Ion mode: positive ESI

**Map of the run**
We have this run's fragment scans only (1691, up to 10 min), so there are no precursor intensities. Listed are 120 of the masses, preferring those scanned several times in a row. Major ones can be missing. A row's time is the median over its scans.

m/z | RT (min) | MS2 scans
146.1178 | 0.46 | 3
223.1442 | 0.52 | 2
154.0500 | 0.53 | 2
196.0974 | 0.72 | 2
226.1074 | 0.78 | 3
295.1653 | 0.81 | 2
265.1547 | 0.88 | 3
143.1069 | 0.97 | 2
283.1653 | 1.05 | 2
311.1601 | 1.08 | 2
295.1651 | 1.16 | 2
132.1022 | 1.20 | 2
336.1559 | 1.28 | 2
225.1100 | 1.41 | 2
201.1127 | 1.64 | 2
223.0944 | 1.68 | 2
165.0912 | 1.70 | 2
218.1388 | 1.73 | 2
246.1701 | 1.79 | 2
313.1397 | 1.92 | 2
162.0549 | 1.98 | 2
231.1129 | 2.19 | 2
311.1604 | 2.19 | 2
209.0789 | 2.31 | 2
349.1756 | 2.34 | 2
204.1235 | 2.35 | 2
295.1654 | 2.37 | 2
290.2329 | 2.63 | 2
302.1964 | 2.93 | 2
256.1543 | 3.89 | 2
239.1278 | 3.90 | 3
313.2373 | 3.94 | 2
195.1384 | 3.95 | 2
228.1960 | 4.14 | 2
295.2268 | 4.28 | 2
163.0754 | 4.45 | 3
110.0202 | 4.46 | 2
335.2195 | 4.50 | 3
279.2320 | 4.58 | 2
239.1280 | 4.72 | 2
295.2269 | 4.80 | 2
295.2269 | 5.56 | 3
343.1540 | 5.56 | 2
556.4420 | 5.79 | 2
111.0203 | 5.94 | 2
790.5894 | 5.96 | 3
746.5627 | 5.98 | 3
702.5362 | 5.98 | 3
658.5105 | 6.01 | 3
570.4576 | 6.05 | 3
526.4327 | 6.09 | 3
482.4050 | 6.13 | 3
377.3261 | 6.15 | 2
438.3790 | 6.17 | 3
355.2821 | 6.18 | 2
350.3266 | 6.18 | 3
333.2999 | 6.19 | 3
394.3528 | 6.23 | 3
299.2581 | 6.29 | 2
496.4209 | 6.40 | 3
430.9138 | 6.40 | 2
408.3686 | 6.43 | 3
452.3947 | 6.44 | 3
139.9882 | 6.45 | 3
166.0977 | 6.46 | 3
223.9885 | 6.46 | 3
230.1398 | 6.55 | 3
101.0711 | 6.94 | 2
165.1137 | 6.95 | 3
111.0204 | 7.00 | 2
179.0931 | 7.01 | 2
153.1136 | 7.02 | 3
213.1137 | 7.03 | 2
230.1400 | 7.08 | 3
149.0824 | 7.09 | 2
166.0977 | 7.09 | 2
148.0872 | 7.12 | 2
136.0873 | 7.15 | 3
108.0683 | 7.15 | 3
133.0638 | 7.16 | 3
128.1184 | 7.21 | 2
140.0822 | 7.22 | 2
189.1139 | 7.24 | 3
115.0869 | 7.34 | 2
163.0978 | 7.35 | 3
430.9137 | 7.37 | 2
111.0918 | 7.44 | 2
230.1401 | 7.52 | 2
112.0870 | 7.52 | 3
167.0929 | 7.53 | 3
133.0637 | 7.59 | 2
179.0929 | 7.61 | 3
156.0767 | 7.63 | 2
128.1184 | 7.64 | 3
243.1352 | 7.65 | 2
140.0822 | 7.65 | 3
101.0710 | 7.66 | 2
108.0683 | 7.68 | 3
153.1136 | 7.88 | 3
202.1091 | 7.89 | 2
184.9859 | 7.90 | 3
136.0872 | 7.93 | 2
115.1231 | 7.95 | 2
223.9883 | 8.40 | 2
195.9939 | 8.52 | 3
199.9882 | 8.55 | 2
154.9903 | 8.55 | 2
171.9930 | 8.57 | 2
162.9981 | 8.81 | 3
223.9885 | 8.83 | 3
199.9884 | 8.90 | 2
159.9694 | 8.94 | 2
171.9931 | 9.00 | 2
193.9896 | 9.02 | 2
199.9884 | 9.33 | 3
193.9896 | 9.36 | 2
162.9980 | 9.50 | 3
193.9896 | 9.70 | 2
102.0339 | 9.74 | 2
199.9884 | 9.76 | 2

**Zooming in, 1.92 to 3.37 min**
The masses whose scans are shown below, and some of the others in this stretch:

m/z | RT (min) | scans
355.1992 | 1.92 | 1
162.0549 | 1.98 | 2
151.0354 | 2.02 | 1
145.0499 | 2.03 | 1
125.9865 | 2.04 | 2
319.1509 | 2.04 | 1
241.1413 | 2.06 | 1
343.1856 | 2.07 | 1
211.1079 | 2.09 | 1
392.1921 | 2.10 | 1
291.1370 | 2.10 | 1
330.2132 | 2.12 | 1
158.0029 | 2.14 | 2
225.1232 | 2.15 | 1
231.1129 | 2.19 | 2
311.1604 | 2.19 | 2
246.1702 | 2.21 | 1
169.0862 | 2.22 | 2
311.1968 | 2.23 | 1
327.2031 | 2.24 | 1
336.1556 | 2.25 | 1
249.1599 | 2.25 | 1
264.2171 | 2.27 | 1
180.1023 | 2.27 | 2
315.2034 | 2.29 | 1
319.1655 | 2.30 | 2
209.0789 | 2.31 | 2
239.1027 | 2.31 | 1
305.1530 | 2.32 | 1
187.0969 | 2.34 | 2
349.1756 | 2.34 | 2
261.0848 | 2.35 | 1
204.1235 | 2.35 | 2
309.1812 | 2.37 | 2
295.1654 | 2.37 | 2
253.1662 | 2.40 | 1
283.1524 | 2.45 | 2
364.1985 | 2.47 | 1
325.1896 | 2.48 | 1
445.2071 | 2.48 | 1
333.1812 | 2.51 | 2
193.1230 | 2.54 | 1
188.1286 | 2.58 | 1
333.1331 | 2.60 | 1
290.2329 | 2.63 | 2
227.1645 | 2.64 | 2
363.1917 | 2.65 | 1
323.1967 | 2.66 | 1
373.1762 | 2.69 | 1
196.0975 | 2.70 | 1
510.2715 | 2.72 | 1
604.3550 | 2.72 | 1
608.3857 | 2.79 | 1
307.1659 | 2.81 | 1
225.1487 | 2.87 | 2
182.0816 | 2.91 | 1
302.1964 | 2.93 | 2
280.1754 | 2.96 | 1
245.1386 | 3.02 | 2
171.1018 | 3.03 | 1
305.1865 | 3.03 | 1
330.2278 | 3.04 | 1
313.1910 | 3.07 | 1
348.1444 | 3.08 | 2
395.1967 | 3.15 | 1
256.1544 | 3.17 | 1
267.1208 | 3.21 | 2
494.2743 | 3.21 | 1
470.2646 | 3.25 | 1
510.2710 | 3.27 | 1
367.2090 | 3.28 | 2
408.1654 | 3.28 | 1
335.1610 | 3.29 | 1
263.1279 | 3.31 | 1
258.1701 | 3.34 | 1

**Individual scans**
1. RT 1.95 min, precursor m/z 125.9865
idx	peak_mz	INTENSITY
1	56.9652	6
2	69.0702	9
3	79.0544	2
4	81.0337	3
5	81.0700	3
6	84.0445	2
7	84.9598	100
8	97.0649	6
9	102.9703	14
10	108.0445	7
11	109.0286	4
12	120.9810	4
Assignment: Reads as calcium adduct ion (CaC3H4NO2+). Confidence 0.65.

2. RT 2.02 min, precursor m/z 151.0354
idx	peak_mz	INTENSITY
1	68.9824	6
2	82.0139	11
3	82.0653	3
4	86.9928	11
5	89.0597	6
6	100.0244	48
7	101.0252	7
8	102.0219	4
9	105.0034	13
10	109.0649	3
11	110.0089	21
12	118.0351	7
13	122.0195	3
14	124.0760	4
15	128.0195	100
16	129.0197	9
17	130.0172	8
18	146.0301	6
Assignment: Reads as magnesium adduct ion (MgC5H7N2O2+). Confidence 0.79.

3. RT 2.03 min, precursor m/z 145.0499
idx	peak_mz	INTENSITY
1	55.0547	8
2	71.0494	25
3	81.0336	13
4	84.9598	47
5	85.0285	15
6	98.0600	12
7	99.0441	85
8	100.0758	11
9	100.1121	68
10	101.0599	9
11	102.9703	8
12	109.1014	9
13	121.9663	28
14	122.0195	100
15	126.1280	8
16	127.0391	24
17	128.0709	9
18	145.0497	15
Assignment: Ion formula C6H9O4+; adduct and structure open. Much of the strong signal is not assigned to this ion.

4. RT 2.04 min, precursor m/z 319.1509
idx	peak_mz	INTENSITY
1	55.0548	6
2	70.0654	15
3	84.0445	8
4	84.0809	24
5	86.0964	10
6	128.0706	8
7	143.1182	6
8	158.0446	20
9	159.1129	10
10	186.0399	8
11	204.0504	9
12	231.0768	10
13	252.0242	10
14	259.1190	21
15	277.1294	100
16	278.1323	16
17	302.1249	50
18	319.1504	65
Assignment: Best ion formula, uncertain: C14H19N6O3+. A better scan would help confirm this. Confidence 0.72.
Peak assignments:
  319.1504 precursor
  302.1249 C14H16N5O3+
  277.1294 C13H17N4O3+
  259.1190 C13H15N4O2+
  231.0768 C12H11N2O3+
  159.1129 C7H15N2O2+
  158.0446 C4H6N4O3+•
  143.1182 C7H15N2O+
  128.0706 C6H10NO2+
  86.0964 C5H12N+
  84.0809 C5H10N+
  84.0445 C4H6NO+
  70.0654 C4H8N+
  55.0548 C4H7+

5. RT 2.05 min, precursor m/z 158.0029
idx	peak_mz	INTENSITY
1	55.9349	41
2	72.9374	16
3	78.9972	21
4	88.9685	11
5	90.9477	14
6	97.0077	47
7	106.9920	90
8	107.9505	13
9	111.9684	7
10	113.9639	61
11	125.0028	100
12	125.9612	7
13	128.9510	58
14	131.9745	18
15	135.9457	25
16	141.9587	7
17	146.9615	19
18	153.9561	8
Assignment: Reads as iron adduct ion (FeC5H10O2+). A better scan would help confirm this. Confidence 0.95.

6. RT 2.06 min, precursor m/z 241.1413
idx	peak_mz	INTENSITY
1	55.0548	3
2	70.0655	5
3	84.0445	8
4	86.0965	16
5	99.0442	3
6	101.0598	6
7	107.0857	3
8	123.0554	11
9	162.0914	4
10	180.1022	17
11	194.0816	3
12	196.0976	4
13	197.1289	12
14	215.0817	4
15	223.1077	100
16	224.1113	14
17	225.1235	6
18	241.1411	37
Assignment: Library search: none. No formula scored well. Small ions: 101.0598 C5H9O2+, 86.0965 C5H12N+. Often a marker: 86.0965 (leucine or isoleucine immonium); isomers are possible.

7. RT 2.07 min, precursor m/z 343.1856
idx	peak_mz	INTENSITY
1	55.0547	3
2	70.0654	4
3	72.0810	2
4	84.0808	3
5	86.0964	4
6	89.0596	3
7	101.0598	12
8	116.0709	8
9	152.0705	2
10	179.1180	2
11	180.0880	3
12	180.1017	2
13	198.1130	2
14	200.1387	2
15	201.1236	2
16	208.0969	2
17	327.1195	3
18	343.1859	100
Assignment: Best ion formula, uncertain: C16H27N2O6+. This ion alone may not settle the call. Confidence 0.51.
Peak assignments:
  343.1859 precursor
  208.0969 C11H14NO3+
  201.1236 C9H17N2O3+
  198.1130 C10H16NO3+
  180.1017 C10H14NO2+
  179.1180 C10H15N2O+
  152.0705 C8H10NO2+
  116.0709 C5H10NO2+
  101.0598 C5H9O2+
  89.0596 C4H9O2+
  86.0964 C5H12N+
  84.0808 C5H10N+
  72.0810 C4H10N+
  70.0654 C4H8N+
  55.0547 C4H7+

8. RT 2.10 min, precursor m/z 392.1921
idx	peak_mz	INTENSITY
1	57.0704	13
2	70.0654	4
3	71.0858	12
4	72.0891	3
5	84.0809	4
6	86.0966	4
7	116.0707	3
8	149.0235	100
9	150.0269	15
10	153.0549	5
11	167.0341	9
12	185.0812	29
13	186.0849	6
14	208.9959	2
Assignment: Best ion formula, uncertain: C17H30NO9+. Confidence 0.60.
Peak assignments:
  185.0812 C9H13O4+
  167.0341 C8H7O4+
  153.0549 C8H9O3+
  149.0235 C8H5O3+
  71.0858 C5H11+
  57.0704 C4H9+

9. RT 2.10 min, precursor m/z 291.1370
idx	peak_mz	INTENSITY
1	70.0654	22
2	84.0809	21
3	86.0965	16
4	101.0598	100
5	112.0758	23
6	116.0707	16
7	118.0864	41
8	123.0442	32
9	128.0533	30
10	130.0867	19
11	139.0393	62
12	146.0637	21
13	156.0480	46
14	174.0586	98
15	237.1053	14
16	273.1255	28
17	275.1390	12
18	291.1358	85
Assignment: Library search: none. Ranked ion formulas (unconfirmed): C12H23N2O4S+, score 0.85. Top candidate: [M+H]+ of C12H22N2O4S. If C12H23N2O4S+: fragments: 237.1053 C12H17N2OS+, 174.0586 C7H12NO2S+, 156.0480 C7H10NOS+, 146.0637 C6H12NOS+, 139.0393 C7H7O3+, 130.0867 C6H12NO2+, 128.0533 C6H10NS+, 123.0442 C7H7O2+, 118.0864 C5H12NO2+, 116.0707 C5H10NO2+, 112.0758 C6H10NO+, 101.0598 C5H9O2+, 86.0965 C5H12N+, 84.0809 C5H10N+, 70.0654 C4H8N+. Precursor loses H2O to 273.1255, 3 H2O to 237.1053.

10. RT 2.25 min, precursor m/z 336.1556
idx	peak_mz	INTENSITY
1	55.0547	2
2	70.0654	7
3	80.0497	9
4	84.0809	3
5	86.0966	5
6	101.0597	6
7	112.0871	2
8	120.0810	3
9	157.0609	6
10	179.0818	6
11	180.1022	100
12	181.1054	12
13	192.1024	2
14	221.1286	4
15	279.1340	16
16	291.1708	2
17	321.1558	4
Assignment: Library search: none. Ranked ion formulas (unconfirmed): C16H22N3O5+, score 0.73. Top candidate: [M+H]+ of C16H21N3O5. If C16H22N3O5+: peaks explained: 279.1340 C14H19N2O4+, 180.1022 C10H14NO2+, 179.0818 C9H11N2O2+, 157.0609 C6H9N2O3+, 101.0597 C5H9O2+, 86.0966 C5H12N+, 80.0497 C5H6N+, 70.0654 C4H8N+.

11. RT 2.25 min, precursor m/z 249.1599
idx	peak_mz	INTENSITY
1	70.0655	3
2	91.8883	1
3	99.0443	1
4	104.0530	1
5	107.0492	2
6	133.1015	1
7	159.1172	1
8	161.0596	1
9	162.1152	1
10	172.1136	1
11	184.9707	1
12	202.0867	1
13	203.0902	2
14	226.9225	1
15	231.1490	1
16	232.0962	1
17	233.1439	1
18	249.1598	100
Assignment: C14H21N2O2+; most likely C14H20N2O2 as [M+H]+. No structure assigned. Confidence 0.87.
Peak assignments:
  249.1598 precursor
  231.1490 C14H19N2O+
  162.1152 C10H14N2+•
  161.0596 C10H9O2+
  159.1172 C12H15+
  133.1015 C10H13+
  107.0492 C7H7O+
  99.0443 C5H7O2+
  70.0655 C4H8N+

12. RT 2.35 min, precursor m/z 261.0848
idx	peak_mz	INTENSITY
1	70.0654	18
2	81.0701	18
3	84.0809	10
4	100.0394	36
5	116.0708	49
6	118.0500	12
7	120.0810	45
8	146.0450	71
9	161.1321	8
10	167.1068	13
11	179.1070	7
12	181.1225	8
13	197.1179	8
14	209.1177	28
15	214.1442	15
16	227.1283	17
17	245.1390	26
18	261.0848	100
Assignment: C11H14N2NaO4+; most likely C11H14N2O4 as [M+Na]+. No structure assigned. Confidence 0.84.
Peak assignments:
  261.0848 precursor
  146.0450 C5H8NO4+
  120.0810 C8H10N+
  118.0500 C4H8NO3+
  116.0708 C5H10NO2+
  100.0394 C4H6NO2+
  84.0809 C5H10N+
  81.0701 C6H9+
  70.0654 C4H8N+
Chance of each structure for C11H14N2O4 [M+Na]+:
  Falimint, CCCOc1ccc([N+](=O)[O-])cc1NC(C)=O (0.10)
  something else (0.90)

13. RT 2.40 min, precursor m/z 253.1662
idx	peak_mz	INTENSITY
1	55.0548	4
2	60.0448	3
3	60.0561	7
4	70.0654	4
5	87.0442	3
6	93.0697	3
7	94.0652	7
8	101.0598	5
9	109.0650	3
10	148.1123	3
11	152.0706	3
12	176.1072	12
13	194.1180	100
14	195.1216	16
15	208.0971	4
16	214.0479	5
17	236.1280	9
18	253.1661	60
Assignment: Best ion formula, uncertain: C12H21N4O2+. Confidence 0.62.
Peak assignments:
  253.1661 precursor
  194.1180 C11H16NO2+
  176.1072 C11H14NO+
  101.0598 C5H9O2+
  94.0652 C6H8N+
  70.0654 C4H8N+
  55.0548 C4H7+

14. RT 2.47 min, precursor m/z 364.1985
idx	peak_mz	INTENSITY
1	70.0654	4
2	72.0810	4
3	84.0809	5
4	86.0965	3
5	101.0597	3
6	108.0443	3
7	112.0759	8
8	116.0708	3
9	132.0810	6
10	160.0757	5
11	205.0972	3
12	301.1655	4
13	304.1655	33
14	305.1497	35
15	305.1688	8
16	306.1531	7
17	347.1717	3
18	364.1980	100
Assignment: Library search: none. No formula scored well. Small ions: 132.0810 C9H10N+, 116.0708 C5H10NO2+, 112.0759 C6H10NO+, 108.0443 C6H6NO+, 101.0597 C5H9O2+, 86.0965 C5H12N+, 84.0809 C5H10N+, 72.0810 C4H10N+, 70.0654 C4H8N+.

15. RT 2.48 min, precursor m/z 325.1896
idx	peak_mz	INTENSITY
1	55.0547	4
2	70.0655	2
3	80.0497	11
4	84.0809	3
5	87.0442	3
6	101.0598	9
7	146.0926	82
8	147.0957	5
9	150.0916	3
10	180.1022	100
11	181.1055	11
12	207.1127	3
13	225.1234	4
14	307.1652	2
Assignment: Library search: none. No formula scored well. Small ions: 146.0926 C5H12N3O2+, 101.0598 C5H9O2+, 80.0497 C5H6N+.

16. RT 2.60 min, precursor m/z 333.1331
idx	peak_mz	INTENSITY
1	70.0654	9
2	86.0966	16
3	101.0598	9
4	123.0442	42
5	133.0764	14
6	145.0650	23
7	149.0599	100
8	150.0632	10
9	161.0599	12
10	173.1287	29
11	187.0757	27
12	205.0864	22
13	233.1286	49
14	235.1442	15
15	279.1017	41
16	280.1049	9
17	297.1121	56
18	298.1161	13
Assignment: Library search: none. No formula scored well. Precursor loses 2 H2O to 297.1121, 3 H2O to 279.1017, C6H10O4 to 187.0757. Small ions: 173.1287 C8H17N2O2+, 133.0764 C8H9N2+, 123.0442 C7H7O2+, 101.0598 C5H9O2+, 86.0966 C5H12N+, 70.0654 C4H8N+. Often a marker: 86.0966 (leucine or isoleucine immonium); isomers are possible.

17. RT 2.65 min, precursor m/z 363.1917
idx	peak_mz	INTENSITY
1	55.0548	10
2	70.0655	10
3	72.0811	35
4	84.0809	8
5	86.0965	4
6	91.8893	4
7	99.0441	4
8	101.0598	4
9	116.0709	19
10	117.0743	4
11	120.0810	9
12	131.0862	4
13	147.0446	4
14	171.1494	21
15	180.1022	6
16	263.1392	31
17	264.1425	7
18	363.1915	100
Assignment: C19H27N2O5+; most likely C19H26N2O5 as [M+H]+. No structure assigned. Confidence 0.80. Likely class: Carboxylic acids and derivatives.
Peak assignments:
  363.1915 precursor
  263.1392 C14H19N2O3+
  180.1022 C10H14NO2+
  171.1494 C9H19N2O+
  147.0446 C9H7O2+
  131.0862 C10H11+
  120.0810 C8H10N+
  116.0709 C5H10NO2+
  101.0598 C5H9O2+
  99.0441 C5H7O2+
  86.0965 C5H12N+
  84.0809 C5H10N+
  72.0811 C4H10N+
  70.0655 C4H8N+
  55.0548 C4H7+
Chance of each structure for C19H26N2O5 [M+H]+:
  CC(C)(C)OC(=O)NC(Cc1ccccc1)C(=O)N1CCCC1C(=O)O (0.44)
  something else (0.56)

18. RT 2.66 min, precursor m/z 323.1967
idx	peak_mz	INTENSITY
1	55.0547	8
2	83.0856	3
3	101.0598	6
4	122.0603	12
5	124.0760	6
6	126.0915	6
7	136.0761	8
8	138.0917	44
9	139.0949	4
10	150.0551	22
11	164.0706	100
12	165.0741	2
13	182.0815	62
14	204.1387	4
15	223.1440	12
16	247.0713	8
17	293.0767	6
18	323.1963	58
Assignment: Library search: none. Ranked ion formulas (unconfirmed): C17H27N2O4+, score 0.60. If C17H27N2O4+: fragment formulas: 223.1440 C12H19N2O2+, 182.0815 C9H12NO3+, 164.0706 C9H10NO2+, 150.0551 C8H8NO2+, 138.0917 C8H12NO+, 136.0761 C8H10NO+, 126.0915 C7H12NO+, 124.0760 C7H10NO+, 122.0603 C7H8NO+, 101.0598 C5H9O2+, 55.0547 C4H7+.

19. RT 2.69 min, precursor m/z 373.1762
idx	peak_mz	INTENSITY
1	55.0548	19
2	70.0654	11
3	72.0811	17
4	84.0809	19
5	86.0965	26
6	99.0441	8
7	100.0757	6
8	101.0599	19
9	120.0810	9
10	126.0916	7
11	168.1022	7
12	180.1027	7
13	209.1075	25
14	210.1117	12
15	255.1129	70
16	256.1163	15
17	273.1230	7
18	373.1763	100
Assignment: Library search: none. Ranked ion formulas (unconfirmed): C20H25N2O5+, score 0.62. Top candidate: [M+H]+ of C20H24N2O5. If C20H25N2O5+: peaks explained: 273.1230 C15H17N2O3+, 255.1129 C15H15N2O2+, 209.1075 C14H13N2+, 180.1027 C10H14NO2+, 168.1022 C9H14NO2+, 126.0916 C7H12NO+, 120.0810 C8H10N+, 101.0599 C5H9O2+, 100.0757 C5H10NO+, 99.0441 C5H7O2+, 86.0965 C5H12N+, 84.0809 C5H10N+, 72.0811 C4H10N+, 70.0654 C4H8N+, 55.0548 C4H7+.

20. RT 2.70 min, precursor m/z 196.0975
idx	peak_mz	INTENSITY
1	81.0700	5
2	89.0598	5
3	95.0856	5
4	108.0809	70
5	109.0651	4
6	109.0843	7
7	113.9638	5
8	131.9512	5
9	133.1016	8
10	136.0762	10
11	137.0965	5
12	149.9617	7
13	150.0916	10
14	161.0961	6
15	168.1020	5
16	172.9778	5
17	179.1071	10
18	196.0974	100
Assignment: Best ion formula, uncertain: C10H14NO3+. Confidence 0.78.
Peak assignments:
  196.0974 precursor
  168.1020 C9H14NO2+
  150.0916 C9H12NO+
  137.0965 C9H13O+
  136.0762 C8H10NO+
  109.0651 C7H9O+
  108.0809 C7H10N+
  95.0856 C7H11+
  89.0598 C4H9O2+
  81.0700 C6H9+
Chance of each structure for C10H13NO3 [M+H]+:
  3-(5-formyl-2,4-dimethyl-1H-pyrrol-3-yl)propanoic acid, Cc1[nH]c(C=O)c(C)c1CCC(=O)O (0.13)
  something else (0.87)

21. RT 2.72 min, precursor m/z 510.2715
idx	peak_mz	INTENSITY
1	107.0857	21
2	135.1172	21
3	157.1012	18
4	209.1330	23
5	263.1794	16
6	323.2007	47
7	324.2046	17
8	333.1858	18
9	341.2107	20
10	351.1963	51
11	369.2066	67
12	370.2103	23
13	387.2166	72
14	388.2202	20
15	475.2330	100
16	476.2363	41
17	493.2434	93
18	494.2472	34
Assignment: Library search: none. No formula scored well. Small ions: 157.1012 C12H13+, 135.1172 C10H15+, 107.0857 C8H11+.

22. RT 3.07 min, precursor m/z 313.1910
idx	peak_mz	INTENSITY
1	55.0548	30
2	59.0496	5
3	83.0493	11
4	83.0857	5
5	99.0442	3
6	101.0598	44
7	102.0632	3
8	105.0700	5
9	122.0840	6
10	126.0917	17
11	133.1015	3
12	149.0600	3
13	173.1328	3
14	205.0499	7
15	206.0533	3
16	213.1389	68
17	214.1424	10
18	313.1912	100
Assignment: Best ion formula, uncertain: C19H25N2O2+. Confidence 0.51.
Peak assignments:
  313.1912 precursor
  213.1389 C14H17N2+
  173.1328 C13H17+
  149.0600 C9H9O2+
  126.0917 C7H12NO+
  105.0700 C8H9+
  101.0598 C5H9O2+
  83.0857 C6H11+
  83.0493 C5H7O+
  59.0496 C3H7O+
  55.0548 C4H7+

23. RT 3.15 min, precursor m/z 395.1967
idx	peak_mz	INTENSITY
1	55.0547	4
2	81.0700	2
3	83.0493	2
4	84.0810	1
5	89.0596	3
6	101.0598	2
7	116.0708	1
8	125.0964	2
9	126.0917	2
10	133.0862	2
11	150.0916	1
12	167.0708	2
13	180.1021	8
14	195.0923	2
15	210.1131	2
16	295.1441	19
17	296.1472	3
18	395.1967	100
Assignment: C23H27N2O4+; most likely C23H26N2O4 as [M+H]+. No structure assigned. Confidence 0.83.
Peak assignments:
  395.1967 precursor
  295.1441 C18H19N2O2+
  210.1131 C11H16NO3+
  195.0923 C13H11N2+
  180.1021 C10H14NO2+
  167.0708 C9H11O3+
  150.0916 C9H12NO+
  126.0917 C7H12NO+
  125.0964 C8H13O+
  116.0708 C5H10NO2+
  101.0598 C5H9O2+
  84.0810 C5H10N+
  83.0493 C5H7O+
  81.0700 C6H9+
  55.0547 C4H7+
Chance of each structure for C23H26N2O4 [M+H]+:
  CC(C)(C)C#Cc1ccc2c(c1)CCn1c-2cc(OCC2COCCO2)nc1=O (0.19)
  O=c1nc(OCC2COCCO2)cc2n1CCc1cc(C3=CCCCC3)ccc1-2 (0.05)
  CCCCC#Cc1ccc2c(c1)CCn1c-2cc(OCC2COCCO2)nc1=O (0.05)
  something else (0.71)

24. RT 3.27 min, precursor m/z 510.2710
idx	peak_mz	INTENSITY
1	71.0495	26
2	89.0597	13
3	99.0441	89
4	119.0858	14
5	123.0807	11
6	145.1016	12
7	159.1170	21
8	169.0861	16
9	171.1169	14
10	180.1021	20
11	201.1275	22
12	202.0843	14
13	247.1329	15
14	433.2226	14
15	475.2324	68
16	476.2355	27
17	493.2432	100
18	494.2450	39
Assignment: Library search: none. Ranked ion formulas (unconfirmed): C26H40NO9+, score 0.69. Top candidate: [M+NH4]+ of C26H36O9. If C26H40NO9+: peaks explained: 493.2432 C26H37O9+, 475.2324 C26H35O8+, 433.2226 C24H33O7+, 247.1329 C15H19O3+, 201.1275 C14H17O+, 180.1021 C10H14NO2+, 171.1169 C13H15+, 169.0861 C9H13O3+, 159.1170 C12H15+, 145.1016 C11H13+, 123.0807 C8H11O+, 119.0858 C9H11+, 99.0441 C5H7O2+, 89.0597 C4H9O2+, 71.0495 C4H7O+.

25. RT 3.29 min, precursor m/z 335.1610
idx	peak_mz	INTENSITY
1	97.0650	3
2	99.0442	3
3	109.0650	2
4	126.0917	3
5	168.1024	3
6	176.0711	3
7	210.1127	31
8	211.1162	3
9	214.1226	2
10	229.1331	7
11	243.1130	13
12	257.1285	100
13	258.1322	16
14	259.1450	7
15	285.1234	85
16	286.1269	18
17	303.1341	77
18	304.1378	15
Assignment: C17H23N2O5+; most likely C17H22N2O5 as [M+H]+. No structure assigned. Confidence 0.98.
Peak assignments:
  303.1341 C16H19N2O4+
  285.1234 C16H17N2O3+
  259.1450 C15H19N2O2+
  257.1285 C15H17N2O2+
  243.1130 C14H15N2O2+
  229.1331 C14H17N2O+
  210.1127 C11H16NO3+

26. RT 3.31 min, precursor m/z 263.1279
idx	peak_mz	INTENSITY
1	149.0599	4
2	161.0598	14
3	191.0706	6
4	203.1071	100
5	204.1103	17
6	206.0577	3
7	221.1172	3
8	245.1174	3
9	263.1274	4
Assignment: Ion formula C15H19O4+; adduct and structure open. Confidence 1.00.
Peak assignments:
  263.1274 precursor
  203.1071 C13H15O2+
  191.0706 C11H11O3+
  161.0598 C10H9O2+

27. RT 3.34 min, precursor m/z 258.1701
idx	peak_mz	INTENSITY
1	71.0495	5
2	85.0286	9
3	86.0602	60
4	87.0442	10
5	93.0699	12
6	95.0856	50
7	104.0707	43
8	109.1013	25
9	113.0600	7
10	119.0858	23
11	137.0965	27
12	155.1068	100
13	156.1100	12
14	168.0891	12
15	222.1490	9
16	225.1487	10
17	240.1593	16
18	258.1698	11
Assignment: C13H24NO4+; most likely C13H23NO4 as [M+H]+. No structure assigned. Confidence 0.88.
Peak assignments:
  258.1698 precursor
  240.1593 C13H22NO3+
  222.1490 C13H20NO2+
  155.1068 C9H15O2+
  137.0965 C9H13O+
  119.0858 C9H11+
  113.0600 C6H9O2+
  109.1013 C8H13+
  104.0707 C4H10NO2+
  95.0856 C7H11+
  93.0699 C7H9+
  87.0442 C4H7O2+
  86.0602 C4H8NO+
  85.0286 C4H5O2+
  71.0495 C4H7O+

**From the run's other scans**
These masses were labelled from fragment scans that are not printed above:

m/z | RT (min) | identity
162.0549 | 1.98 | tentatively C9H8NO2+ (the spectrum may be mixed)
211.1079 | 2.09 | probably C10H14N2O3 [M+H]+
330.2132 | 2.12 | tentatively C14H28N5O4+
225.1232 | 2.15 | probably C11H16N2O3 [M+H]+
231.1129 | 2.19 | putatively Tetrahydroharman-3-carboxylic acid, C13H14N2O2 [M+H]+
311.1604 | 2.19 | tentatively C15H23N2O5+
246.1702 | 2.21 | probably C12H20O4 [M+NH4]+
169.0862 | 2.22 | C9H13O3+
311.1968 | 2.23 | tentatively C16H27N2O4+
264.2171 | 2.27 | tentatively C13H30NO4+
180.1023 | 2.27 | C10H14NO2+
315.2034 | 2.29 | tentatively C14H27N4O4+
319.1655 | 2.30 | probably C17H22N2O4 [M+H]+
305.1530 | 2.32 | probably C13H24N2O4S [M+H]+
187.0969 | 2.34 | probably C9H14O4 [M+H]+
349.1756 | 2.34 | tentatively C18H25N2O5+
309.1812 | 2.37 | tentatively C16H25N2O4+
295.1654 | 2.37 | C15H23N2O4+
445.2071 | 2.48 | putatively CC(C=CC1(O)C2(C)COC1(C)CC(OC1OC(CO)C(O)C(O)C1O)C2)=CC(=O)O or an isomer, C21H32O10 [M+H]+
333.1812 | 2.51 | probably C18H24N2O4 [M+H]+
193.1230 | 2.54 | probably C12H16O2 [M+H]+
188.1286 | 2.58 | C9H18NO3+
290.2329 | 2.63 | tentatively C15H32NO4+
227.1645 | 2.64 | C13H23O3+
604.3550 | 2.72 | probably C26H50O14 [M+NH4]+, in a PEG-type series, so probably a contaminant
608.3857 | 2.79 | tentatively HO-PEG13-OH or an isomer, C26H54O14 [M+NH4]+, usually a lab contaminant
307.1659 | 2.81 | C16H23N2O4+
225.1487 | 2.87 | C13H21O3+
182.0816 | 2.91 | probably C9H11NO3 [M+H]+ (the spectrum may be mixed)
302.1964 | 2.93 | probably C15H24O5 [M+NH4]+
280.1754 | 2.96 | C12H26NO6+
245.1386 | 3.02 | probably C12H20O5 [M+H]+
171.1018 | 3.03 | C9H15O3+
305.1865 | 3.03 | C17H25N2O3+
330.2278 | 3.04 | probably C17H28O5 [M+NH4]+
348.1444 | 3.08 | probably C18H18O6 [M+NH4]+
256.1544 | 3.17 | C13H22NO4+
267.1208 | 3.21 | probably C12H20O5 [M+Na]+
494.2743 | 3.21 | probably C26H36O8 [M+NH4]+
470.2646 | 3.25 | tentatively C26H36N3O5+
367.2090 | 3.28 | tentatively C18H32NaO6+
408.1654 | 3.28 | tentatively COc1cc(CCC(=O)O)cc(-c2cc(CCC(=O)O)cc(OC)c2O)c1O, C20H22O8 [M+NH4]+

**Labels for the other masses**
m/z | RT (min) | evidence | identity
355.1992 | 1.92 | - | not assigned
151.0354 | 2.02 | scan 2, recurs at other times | probably a magnesium adduct ion (perhaps background, or a peak's tail)
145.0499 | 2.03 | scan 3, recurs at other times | probably C6H9O4+ (the spectrum may be mixed) (perhaps background, or a peak's tail)
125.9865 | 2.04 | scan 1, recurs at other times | probably a calcium adduct ion (perhaps background, or a peak's tail)
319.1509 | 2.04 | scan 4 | tentatively C14H19N6O3+
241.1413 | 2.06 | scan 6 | not assigned
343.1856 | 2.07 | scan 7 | tentatively C16H27N2O6+
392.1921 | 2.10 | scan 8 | tentatively C17H30NO9+
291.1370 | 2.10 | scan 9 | not assigned
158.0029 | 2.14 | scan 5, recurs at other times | probably an iron adduct ion (perhaps background, or a peak's tail)
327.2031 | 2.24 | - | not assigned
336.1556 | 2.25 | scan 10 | not assigned
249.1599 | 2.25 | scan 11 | probably C14H20N2O2 [M+H]+
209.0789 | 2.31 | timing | probably [M+Na]+ of the molecule that gives 187.0969 (C9H14O4)
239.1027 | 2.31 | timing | probably [M+H]+ of the molecule that gives 261.0848 (C11H14N2O4)
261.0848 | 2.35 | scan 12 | probably C11H14N2O4 [M+Na]+
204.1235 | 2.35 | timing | probably [M+NH4]+ of the molecule that gives 187.0969 (C9H14O4)
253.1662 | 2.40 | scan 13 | tentatively C12H21N4O2+
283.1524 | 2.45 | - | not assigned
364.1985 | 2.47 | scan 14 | not assigned
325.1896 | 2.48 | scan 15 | not assigned
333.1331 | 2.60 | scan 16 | not assigned
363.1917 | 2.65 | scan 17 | probably C19H26N2O5 [M+H]+
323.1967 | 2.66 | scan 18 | not assigned
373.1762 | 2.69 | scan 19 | not assigned
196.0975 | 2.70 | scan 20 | tentatively C10H14NO3+
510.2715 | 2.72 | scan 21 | not assigned
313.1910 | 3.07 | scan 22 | tentatively C19H25N2O2+
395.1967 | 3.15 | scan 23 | probably C23H26N2O4 [M+H]+
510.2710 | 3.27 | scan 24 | not assigned
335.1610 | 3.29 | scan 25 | probably C17H22N2O5 [M+H]+
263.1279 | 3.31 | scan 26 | C15H19O4+
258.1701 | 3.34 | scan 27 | probably C13H23NO4 [M+H]+

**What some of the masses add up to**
- At 2.34 min, 3 masses probably come from one molecule, C9H14O4: 187.0969 [M+H]+, 209.0789 [M+Na]+ and 204.1235 [M+NH4]+.
- At 2.35 min, 2 masses probably come from one molecule, C11H14N2O4: 261.0848 [M+Na]+ and 239.1027 [M+H]+.